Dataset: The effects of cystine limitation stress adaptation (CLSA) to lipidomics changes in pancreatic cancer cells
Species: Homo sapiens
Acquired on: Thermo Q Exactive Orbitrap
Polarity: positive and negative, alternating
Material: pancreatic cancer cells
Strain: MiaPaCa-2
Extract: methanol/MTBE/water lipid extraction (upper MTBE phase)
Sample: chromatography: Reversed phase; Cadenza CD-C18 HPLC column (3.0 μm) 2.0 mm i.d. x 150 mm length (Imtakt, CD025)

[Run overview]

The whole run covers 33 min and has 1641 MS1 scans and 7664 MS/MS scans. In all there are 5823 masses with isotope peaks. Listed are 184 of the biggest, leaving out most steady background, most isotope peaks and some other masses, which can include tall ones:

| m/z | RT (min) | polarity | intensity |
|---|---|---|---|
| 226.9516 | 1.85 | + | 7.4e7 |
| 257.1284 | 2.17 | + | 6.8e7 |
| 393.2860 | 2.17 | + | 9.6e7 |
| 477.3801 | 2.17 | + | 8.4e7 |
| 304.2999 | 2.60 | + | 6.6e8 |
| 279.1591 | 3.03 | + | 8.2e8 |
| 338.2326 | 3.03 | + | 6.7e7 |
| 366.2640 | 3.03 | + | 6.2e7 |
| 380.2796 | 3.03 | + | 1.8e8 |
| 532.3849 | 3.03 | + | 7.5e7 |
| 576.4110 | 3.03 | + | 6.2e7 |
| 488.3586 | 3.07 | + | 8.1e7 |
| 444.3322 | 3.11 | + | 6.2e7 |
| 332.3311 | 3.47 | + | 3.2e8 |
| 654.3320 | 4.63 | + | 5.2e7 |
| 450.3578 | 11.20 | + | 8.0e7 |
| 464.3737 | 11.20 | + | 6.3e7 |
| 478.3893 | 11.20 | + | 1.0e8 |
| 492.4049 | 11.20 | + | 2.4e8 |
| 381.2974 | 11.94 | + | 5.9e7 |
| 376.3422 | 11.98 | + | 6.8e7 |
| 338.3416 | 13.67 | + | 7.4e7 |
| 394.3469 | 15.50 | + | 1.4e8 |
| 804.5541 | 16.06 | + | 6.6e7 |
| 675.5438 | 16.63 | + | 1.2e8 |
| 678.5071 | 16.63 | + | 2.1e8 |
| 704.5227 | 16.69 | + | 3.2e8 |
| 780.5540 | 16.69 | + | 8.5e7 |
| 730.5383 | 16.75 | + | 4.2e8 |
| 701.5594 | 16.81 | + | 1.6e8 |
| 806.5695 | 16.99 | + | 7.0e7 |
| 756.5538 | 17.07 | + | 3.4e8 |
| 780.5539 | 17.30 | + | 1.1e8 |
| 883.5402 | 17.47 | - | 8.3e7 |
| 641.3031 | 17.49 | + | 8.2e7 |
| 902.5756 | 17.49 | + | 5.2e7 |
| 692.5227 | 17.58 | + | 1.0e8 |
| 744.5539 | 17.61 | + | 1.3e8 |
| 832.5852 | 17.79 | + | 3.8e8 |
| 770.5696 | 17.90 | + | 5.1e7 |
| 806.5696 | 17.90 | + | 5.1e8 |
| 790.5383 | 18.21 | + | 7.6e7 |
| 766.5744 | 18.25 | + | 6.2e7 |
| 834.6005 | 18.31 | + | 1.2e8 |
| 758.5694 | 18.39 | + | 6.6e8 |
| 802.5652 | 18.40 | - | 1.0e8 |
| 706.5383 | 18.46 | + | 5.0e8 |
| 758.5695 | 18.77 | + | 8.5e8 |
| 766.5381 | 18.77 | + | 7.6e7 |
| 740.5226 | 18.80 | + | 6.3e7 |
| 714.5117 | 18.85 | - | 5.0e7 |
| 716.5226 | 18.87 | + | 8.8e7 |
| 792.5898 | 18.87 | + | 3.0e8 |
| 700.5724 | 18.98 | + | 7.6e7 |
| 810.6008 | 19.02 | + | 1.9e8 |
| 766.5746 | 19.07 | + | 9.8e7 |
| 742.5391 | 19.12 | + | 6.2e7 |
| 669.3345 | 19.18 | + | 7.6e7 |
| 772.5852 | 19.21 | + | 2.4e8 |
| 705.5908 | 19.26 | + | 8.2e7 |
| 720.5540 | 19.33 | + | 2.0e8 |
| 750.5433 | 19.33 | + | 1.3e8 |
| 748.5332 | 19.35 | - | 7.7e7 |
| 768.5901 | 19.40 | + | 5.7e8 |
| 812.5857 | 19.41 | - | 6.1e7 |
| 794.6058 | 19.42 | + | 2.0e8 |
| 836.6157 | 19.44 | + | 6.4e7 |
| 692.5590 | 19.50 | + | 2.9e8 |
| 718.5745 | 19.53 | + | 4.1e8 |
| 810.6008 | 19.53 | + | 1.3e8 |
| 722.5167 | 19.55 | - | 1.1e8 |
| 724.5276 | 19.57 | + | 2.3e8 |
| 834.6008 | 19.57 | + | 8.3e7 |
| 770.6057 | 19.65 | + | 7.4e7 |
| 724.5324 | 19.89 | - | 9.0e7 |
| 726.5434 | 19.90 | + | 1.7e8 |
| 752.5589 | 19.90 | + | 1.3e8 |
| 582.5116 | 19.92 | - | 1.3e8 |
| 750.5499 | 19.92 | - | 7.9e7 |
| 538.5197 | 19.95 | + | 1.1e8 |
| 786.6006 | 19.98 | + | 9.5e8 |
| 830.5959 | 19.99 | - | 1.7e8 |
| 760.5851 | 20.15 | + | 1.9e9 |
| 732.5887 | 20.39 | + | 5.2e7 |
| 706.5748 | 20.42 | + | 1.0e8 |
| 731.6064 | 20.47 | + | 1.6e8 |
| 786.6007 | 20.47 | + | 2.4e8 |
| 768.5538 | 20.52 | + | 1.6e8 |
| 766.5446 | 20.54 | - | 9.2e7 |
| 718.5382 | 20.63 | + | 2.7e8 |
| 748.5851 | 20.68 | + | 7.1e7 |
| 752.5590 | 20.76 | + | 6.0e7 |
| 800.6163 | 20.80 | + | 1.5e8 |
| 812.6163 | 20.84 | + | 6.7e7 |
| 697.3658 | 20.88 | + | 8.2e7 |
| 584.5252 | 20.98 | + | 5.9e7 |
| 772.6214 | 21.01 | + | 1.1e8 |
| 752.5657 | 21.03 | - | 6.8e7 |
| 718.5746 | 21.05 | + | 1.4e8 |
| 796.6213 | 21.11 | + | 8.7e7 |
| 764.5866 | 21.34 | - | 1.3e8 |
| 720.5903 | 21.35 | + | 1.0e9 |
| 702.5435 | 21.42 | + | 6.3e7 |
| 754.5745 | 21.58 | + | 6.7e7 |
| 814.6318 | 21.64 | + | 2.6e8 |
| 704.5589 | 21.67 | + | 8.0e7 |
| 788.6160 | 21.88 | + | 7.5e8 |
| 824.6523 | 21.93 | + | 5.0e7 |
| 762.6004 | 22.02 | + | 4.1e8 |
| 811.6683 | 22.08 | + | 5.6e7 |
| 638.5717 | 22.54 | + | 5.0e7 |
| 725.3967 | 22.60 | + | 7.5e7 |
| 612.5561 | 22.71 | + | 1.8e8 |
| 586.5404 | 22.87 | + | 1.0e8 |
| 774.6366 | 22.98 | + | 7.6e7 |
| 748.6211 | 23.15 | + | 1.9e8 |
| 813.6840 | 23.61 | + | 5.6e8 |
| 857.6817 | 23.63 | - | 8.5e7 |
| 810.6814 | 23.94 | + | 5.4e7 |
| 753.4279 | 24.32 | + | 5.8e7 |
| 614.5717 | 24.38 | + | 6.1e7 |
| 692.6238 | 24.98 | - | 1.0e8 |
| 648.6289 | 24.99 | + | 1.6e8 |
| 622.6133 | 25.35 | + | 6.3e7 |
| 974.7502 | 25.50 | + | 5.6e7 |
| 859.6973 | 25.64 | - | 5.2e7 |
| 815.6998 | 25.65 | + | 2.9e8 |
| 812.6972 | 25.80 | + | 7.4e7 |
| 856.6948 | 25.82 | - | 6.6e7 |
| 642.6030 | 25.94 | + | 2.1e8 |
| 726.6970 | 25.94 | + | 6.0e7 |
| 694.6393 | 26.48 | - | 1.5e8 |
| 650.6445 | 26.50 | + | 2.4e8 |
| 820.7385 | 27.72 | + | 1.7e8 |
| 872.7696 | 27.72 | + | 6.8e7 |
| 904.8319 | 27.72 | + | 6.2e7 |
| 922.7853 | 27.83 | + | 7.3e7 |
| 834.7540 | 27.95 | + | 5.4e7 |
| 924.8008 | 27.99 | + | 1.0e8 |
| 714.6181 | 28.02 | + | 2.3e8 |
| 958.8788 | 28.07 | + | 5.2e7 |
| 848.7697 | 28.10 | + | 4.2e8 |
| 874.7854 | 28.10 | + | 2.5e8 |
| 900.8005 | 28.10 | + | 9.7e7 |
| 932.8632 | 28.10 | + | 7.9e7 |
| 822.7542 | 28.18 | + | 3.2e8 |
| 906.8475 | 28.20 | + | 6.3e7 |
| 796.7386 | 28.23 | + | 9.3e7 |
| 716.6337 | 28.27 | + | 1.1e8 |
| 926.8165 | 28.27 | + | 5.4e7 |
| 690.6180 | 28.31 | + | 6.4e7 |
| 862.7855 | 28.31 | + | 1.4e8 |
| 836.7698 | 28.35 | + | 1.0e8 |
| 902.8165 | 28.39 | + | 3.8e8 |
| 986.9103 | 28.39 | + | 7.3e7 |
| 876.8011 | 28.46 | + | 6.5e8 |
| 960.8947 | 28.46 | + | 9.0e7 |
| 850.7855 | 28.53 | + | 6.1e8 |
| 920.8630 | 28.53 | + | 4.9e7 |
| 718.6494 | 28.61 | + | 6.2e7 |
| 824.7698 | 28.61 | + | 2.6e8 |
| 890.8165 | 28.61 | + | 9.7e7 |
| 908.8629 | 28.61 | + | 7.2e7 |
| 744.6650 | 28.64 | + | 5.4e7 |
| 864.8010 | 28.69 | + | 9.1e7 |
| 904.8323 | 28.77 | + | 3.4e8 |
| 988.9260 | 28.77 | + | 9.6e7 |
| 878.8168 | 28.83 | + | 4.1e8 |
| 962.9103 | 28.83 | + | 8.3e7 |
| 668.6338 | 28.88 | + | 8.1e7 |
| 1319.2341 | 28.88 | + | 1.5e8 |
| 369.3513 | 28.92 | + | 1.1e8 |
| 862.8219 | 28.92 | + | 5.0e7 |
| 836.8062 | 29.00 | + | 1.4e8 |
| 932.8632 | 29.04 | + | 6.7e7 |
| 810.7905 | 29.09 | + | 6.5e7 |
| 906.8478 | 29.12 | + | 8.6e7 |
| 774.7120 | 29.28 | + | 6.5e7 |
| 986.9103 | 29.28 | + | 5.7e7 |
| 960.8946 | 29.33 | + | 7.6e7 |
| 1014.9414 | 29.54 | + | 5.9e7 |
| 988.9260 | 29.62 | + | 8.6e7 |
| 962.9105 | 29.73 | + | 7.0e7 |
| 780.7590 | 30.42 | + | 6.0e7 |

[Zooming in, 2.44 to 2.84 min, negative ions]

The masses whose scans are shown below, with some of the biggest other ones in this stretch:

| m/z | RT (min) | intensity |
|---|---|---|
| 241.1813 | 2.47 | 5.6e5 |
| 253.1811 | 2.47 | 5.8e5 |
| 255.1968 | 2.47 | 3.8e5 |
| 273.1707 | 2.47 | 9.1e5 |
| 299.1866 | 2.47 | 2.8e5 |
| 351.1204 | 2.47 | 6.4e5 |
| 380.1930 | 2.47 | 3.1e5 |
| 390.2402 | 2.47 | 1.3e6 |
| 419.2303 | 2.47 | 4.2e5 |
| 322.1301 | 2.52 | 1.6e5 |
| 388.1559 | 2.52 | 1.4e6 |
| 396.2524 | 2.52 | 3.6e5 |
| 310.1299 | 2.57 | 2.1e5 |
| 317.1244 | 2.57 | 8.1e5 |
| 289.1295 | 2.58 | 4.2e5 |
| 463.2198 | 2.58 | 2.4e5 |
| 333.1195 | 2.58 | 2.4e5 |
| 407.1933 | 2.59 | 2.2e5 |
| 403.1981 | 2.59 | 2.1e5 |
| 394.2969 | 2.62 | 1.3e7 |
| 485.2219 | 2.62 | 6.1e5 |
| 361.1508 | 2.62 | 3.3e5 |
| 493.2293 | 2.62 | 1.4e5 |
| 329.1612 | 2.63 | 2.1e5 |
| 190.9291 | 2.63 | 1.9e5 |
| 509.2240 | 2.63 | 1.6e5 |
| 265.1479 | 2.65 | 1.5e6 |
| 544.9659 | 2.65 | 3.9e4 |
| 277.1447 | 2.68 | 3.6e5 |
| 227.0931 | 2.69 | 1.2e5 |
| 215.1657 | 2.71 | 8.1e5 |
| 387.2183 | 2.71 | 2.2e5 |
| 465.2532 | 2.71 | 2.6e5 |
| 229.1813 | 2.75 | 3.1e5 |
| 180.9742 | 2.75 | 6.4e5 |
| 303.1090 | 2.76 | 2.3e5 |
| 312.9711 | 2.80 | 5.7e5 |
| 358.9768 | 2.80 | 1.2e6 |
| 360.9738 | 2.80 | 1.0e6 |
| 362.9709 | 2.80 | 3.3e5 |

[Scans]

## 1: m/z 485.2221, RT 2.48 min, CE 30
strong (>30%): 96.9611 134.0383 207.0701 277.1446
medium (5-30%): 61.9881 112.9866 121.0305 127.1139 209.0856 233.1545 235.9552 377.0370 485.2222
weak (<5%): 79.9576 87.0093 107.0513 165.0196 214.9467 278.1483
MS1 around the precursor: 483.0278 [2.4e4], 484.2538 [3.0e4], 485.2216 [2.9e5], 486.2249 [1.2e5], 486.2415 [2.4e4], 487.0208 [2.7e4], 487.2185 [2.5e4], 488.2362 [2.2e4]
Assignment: Composition C24H37O8S-; not identified further. Estimated probability 0.96. Class: Benzene and substituted derivatives.
Fragment ions:
  87.0093: C3H3O3-
  96.9611: HO4S-
  121.0305: C7H5O2-
  127.1139: C8H15O-
  134.0383: C8H6O2-•
  207.0701: C8H15O4S-
  209.0856: C8H17O4S-
  233.1545: C15H21O2-
  277.1446: C16H21O4-
  485.2222: C24H37O8S- (precursor)

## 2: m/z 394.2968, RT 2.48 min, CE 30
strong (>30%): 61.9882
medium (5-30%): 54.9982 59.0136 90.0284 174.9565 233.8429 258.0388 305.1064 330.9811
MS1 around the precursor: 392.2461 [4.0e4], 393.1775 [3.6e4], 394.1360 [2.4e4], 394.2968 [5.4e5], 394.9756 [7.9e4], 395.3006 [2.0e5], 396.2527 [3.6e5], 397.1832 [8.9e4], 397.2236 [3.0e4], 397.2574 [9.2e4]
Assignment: Ion formula probably C23H40NO4-. Estimated probability 0.71.
Fragment ions:
  59.0136: C2H3O2-

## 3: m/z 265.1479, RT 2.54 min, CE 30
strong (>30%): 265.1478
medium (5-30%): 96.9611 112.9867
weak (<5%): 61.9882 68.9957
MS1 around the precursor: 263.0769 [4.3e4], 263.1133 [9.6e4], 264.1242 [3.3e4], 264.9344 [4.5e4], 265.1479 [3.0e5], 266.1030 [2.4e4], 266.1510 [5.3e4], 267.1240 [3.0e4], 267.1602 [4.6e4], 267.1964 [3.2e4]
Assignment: Likely Dodecyl sulfate, CCCCCCCCCCCCOS(=O)(=O)O or a close isomer (C12H26O4S, [M-H]-). Estimated probability 0.85. Class: Organic sulfuric acids and derivatives. This scan alone may not settle the call.
Fragment ions:
  96.9611: HO4S-
  265.1478: C12H25O4S- (precursor)

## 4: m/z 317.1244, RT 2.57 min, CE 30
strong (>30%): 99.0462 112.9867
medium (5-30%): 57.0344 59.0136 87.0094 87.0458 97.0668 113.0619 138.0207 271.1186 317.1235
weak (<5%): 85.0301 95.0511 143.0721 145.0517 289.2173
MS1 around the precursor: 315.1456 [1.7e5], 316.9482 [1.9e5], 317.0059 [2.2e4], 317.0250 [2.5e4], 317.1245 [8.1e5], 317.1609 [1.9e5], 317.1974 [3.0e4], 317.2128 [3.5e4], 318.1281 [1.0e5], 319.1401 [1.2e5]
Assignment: Ion formula probably C14H21O8-. This ion alone may not settle the call. Estimated probability 0.75.
Fragment ions:
  57.0344: C3H5O-
  59.0136: C2H3O2-
  87.0094: C3H3O3-
  87.0458: C4H7O2-
  95.0511: C6H7O-
  97.0668: C6H9O-
  99.0462: C5H7O2-
  271.1186: C13H19O6- (CH2O2 lost)
  317.1235: C14H21O8- (precursor)

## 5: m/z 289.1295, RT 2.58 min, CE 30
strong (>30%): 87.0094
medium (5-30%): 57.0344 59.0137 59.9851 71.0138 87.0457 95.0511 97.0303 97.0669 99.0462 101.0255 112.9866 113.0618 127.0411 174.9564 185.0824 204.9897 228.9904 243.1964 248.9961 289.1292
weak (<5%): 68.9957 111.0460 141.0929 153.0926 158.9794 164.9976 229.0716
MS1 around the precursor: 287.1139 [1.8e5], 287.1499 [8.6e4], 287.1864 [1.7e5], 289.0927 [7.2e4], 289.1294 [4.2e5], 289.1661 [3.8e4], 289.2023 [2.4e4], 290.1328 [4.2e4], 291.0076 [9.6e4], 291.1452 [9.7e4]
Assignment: Ion formula probably C13H21O7-. Estimated probability 0.72.
Fragment ions:
  57.0344: C3H5O-
  59.0137: C2H3O2-
  71.0138: C3H3O2-
  87.0094: C3H3O3-
  87.0457: C4H7O2-
  95.0511: C6H7O-
  97.0303: C5H5O2-
  97.0669: C6H9O-
  99.0462: C5H7O2-
  101.0255: C4H5O3-
  111.0460: C6H7O2-
  113.0618: C6H9O2-
  127.0411: C6H7O3-
  141.0929: C8H13O2-
  153.0926: C9H13O2-
  185.0824: C9H13O4-
  229.0716: C10H13O6- (C3H8O lost)
  289.1292: C13H21O7- (precursor)

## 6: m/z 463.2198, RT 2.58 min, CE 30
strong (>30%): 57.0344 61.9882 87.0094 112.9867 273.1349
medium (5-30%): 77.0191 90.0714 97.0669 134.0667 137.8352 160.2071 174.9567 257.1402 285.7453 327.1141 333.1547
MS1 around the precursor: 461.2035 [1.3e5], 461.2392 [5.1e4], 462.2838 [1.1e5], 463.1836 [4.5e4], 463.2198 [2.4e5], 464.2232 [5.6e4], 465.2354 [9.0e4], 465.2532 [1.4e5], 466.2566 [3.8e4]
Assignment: Small ions: 87.0094 C3H3O3-, 57.0344 C3H5O-.

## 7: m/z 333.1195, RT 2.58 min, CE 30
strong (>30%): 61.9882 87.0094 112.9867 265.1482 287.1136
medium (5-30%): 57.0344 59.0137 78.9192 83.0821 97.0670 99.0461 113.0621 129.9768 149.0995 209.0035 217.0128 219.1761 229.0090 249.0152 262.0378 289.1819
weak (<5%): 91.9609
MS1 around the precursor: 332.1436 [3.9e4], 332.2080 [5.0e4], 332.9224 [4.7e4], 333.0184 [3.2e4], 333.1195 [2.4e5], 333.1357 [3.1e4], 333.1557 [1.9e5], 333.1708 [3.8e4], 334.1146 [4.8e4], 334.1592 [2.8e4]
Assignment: Composition C14H21O9-; not identified further. This ion alone may not settle the call. The spectrum may be mixed.

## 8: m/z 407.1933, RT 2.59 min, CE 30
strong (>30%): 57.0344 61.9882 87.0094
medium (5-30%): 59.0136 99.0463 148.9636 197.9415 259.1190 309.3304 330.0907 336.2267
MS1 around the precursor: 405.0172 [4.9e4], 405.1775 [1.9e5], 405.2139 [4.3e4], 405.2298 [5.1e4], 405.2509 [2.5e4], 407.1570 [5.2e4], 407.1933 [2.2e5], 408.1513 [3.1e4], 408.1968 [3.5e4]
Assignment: Ranked ion formulas (unconfirmed): C19H27N4O6- 0.52. Under C19H27N4O6-: assigned product ions: 87.0094 C3H3O3-, 59.0136 C2H3O2-, 57.0344 C3H5O-.

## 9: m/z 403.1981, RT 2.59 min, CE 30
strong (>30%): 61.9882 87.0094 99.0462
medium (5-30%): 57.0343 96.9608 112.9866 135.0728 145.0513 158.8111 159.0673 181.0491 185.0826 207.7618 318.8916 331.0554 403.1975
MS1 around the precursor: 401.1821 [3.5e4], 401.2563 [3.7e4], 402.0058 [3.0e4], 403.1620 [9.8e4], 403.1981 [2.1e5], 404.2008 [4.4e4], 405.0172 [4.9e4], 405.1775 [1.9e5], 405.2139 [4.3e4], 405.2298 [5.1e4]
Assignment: Small ions: 87.0094 C3H3O3-, 57.0343 C3H5O-.

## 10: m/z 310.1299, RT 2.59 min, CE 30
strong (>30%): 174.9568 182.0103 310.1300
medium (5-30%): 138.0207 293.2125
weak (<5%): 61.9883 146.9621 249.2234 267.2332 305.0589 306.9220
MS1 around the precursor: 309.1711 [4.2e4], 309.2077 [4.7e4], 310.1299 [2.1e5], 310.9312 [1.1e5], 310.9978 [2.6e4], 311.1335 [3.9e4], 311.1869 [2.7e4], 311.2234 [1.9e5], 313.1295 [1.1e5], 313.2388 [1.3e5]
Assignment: Ion formula probably C15H20NO6-. Estimated probability 0.67.
Fragment ions:
  138.0207: C6H4NO3-
  182.0103: C7H4NO5-
  310.1300: C15H20NO6- (precursor)

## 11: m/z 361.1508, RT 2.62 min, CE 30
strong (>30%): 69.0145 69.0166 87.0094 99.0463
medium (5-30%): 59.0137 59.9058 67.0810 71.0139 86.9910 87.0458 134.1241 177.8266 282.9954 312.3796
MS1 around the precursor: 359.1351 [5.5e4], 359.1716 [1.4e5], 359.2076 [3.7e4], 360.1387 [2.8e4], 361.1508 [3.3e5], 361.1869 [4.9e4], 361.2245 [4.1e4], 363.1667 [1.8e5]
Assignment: Small ions: 87.0458 C4H7O2-, 87.0094 C3H3O3-, 71.0139 C3H3O2-, 59.0137 C2H3O2-.

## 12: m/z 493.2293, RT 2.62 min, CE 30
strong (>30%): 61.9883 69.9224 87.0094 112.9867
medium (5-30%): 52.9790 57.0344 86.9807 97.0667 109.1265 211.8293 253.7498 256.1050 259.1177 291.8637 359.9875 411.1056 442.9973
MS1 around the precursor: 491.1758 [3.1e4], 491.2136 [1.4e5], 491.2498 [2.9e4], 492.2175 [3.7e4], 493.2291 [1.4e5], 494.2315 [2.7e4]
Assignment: Small ions: 97.0667 C6H9O-, 87.0094 C3H3O3-, 57.0344 C3H5O-.

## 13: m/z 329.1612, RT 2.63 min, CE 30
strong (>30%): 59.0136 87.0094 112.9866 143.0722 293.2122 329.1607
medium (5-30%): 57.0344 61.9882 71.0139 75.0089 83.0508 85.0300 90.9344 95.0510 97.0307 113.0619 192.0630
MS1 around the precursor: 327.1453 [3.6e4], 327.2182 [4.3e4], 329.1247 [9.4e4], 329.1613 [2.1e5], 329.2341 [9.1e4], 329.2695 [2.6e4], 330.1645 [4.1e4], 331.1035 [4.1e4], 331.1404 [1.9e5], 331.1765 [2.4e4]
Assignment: Ion formula probably C16H25O7-. The call may need more than this one scan. Estimated probability 0.66.
Fragment ions:
  57.0344: C3H5O-
  59.0136: C2H3O2-
  71.0139: C3H3O2-
  75.0089: C2H3O3-
  83.0508: C5H7O-
  85.0300: C4H5O2-
  87.0094: C3H3O3-
  95.0510: C6H7O-
  113.0619: C6H9O2-
  143.0722: C7H11O3-
  329.1607: C16H25O7- (precursor)

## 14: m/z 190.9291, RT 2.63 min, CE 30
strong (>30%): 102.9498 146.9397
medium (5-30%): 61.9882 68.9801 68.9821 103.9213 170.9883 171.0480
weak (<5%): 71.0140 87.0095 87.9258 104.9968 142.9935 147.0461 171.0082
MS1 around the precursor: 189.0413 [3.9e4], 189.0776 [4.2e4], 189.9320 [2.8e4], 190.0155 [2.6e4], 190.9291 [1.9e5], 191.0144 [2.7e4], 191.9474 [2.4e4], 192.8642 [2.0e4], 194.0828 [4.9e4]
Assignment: Likely inorganic or metal-containing ion. Estimated probability 0.80.

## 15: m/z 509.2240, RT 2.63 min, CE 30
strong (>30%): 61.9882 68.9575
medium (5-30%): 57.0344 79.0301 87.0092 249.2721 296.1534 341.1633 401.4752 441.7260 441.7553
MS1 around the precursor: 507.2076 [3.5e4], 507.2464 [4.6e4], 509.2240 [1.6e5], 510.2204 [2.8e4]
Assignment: Small ions: 87.0092 C3H3O3-, 79.0301 C4H3N2-, 57.0344 C3H5O-.

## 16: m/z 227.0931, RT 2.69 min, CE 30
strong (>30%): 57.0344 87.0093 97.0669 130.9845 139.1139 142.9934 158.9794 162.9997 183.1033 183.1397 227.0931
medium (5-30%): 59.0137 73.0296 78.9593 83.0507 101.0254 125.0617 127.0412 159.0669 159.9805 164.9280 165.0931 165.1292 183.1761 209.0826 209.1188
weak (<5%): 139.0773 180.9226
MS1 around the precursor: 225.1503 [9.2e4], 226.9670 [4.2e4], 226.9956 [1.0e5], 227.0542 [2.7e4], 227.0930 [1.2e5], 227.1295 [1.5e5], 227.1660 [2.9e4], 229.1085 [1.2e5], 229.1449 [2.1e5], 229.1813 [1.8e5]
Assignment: Ion formula probably C11H15O5-. This ion alone may not settle the call. The spectrum may be mixed.

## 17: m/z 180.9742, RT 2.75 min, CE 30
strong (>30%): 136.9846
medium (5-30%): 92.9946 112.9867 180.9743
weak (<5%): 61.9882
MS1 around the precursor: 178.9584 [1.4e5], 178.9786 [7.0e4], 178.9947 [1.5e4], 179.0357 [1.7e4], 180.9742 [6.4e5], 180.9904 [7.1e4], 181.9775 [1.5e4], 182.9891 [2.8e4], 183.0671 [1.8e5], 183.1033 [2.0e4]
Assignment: Likely inorganic or metal-containing ion. Estimated probability 0.80.

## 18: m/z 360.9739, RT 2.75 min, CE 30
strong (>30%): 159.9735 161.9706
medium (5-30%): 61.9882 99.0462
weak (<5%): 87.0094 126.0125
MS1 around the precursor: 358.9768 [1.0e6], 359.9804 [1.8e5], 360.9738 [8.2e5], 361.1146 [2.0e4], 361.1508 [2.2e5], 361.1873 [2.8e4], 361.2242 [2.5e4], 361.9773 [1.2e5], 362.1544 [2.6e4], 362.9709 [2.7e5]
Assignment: Likely inorganic or metal-containing ion. Estimated probability 0.80.

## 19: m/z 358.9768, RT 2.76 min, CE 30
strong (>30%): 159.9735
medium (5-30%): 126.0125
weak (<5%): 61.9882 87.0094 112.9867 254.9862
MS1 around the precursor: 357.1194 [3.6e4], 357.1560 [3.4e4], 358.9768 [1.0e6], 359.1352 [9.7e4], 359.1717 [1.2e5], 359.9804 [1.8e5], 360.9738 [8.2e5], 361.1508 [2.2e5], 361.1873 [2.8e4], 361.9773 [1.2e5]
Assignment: Likely inorganic or metal-containing ion. Estimated probability 0.80.

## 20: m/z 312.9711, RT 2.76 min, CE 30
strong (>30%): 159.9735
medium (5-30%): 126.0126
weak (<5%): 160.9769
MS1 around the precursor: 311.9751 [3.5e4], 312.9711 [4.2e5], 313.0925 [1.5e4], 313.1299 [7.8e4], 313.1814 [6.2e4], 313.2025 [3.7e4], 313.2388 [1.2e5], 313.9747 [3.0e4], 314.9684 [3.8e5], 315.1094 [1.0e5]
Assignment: Likely Triclocarban, O=C(Nc1ccc(Cl)cc1)Nc1ccc(Cl)c(Cl)c1 or a close isomer (C13H9Cl3N2O, [M-H]-). Estimated probability 0.83. Class: Benzene and substituted derivatives.
Candidates for C13H9Cl3N2O [M-H]-, with the chance of each:
  Triclocarban, O=C(Nc1ccc(Cl)cc1)Nc1ccc(Cl)c(Cl)c1 (0.32)
  something else (0.68)
Fragment ions:
  126.0126: C6H5ClN-
  159.9735: C6H4Cl2N-

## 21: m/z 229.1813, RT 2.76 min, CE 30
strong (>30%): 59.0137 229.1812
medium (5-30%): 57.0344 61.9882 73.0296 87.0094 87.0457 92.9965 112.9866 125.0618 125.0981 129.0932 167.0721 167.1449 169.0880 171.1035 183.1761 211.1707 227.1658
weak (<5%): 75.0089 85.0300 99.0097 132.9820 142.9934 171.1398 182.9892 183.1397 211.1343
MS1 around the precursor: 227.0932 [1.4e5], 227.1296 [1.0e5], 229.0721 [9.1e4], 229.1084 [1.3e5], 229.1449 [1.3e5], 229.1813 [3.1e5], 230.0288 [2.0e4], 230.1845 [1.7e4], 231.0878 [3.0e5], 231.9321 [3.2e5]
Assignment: Composition C13H25O3-; not identified further. Estimated probability 1.00.
Fragment ions:
  57.0344: C3H5O-
  59.0137: C2H3O2-
  73.0296: C3H5O2-
  75.0089: C2H3O3-
  85.0300: C4H5O2-
  87.0094: C3H3O3-
  87.0457: C4H7O2-
  125.0618: C7H9O2-
  125.0981: C8H13O-
  167.1449: C11H19O- (C2H6O2 lost)
  171.1035: C9H15O3- (C4H10 lost)
  183.1397: C11H19O2- (C2H6O lost)
  183.1761: C12H23O- (CH2O2 lost)
  211.1707: C13H23O2- (H2O lost)
  229.1812: C13H25O3- (precursor)

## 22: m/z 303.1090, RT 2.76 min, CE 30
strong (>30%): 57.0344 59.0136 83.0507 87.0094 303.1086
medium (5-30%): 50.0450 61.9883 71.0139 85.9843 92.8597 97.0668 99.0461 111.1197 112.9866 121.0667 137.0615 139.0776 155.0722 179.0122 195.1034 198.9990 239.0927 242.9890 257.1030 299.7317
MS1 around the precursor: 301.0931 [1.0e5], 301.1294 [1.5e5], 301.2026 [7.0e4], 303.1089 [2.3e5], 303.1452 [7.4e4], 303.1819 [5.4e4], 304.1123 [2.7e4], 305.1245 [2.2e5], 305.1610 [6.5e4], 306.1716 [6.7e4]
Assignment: Composition C13H19O8-; not identified further. Estimated probability 0.91.
Fragment ions:
  57.0344: C3H5O-
  59.0136: C2H3O2-
  71.0139: C3H3O2-
  83.0507: C5H7O-
  87.0094: C3H3O3-
  97.0668: C6H9O-
  99.0461: C5H7O2-
  121.0667: C8H9O-
  137.0615: C8H9O2-
  139.0776: C8H11O2-
  155.0722: C8H11O3-
  195.1034: C11H15O3-
  239.0927: C12H15O5- (CH2O2 + H2O lost)
  257.1030: C12H17O6- (CH2O2 lost)
  303.1086: C13H19O8- (precursor)

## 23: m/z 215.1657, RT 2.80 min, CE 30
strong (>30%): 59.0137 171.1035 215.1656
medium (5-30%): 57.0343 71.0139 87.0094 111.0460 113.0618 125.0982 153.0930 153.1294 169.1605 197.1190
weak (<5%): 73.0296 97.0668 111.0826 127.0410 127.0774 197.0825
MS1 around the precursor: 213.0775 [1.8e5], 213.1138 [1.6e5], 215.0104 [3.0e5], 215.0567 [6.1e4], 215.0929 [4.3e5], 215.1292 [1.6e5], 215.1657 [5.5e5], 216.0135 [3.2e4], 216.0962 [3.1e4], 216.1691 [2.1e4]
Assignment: Ion formula probably C12H23O3-. Estimated probability 0.82. The spectrum may be mixed.
Fragment ions:
  57.0343: C3H5O-
  59.0137: C2H3O2-
  71.0139: C3H3O2-
  73.0296: C3H5O2-
  87.0094: C3H3O3-
  111.0460: C6H7O2-
  111.0826: C7H11O-
  113.0618: C6H9O2-
  125.0982: C8H13O- (C4H10O2 lost)
  153.0930: C9H13O2-
  153.1294: C10H17O- (C2H6O2 lost)
  169.1605: C11H21O- (CH2O2 lost)
  171.1035: C9H15O3- (C3H8 lost)
  215.1656: C12H23O3- (precursor)

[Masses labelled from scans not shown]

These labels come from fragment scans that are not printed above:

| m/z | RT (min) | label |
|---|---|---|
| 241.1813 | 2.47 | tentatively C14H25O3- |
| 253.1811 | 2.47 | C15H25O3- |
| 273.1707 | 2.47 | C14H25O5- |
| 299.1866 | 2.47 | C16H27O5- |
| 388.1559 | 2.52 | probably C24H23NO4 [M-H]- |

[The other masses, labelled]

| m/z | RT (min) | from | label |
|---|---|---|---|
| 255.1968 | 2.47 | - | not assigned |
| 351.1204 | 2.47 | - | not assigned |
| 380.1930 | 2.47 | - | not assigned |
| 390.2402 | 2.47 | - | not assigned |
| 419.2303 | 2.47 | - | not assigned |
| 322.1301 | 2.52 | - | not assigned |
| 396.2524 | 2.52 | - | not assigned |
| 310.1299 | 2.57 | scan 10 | tentatively C15H20NO6- |
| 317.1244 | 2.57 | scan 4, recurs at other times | tentatively C14H21O8- (perhaps background, or a peak's tail) |
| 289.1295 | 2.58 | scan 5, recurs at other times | tentatively C13H21O7- (perhaps background, or a peak's tail) |
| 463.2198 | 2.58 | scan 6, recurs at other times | not assigned (perhaps background, or a peak's tail) |
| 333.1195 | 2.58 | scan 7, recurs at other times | probably C14H21O9- (the spectrum may be mixed) (perhaps background, or a peak's tail) |
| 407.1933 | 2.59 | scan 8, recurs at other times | not assigned (perhaps background, or a peak's tail) |
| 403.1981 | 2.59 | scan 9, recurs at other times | not assigned (perhaps background, or a peak's tail) |
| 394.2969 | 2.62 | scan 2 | tentatively C23H40NO4- |
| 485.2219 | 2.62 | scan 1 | C24H37O8S- |
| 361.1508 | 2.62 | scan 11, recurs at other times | not assigned (perhaps background, or a peak's tail) |
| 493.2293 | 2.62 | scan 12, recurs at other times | not assigned (perhaps background, or a peak's tail) |
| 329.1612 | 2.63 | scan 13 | tentatively C16H25O7- |
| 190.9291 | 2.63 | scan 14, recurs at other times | probably an inorganic or metal-containing ion (perhaps background, or a peak's tail) |
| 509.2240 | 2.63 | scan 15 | not assigned |
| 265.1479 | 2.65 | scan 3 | likely Dodecyl sulfate or an isomer, C12H26O4S [M-H]-, usually a lab contaminant |
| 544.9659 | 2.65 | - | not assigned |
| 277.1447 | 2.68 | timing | probably an in-source fragment of the molecule that gives 485.2219 (C24H37O8S-) |
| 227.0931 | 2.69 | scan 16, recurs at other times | tentatively C11H15O5- (the spectrum may be mixed) (perhaps background, or a peak's tail) |
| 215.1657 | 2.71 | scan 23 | tentatively C12H23O3- (the spectrum may be mixed) |
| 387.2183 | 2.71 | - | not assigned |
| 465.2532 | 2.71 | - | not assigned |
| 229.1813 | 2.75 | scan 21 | C13H25O3- |
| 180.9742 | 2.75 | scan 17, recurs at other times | probably an inorganic or metal-containing ion (perhaps background, or a peak's tail) |
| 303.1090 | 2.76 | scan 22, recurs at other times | C13H19O8- (perhaps background, or a peak's tail) |
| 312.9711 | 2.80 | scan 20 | likely Triclocarban or an isomer, C13H9Cl3N2O [M-H]-, usually a lab contaminant |
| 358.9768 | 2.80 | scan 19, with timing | probably [M+HCOO]- of the molecule that gives 312.9711 (likely Triclocarban or an isomer), usually a lab contaminant |
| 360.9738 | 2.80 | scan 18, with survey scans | probably an isotope peak of 358.9768 |
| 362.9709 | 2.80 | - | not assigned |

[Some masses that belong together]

- At 2.80 min, 2 masses probably come from one molecule, likely Triclocarban or an isomer (C13H9Cl3N2O), usually a lab contaminant: 312.9711 [M-H]- and 358.9768 [M+HCOO]-.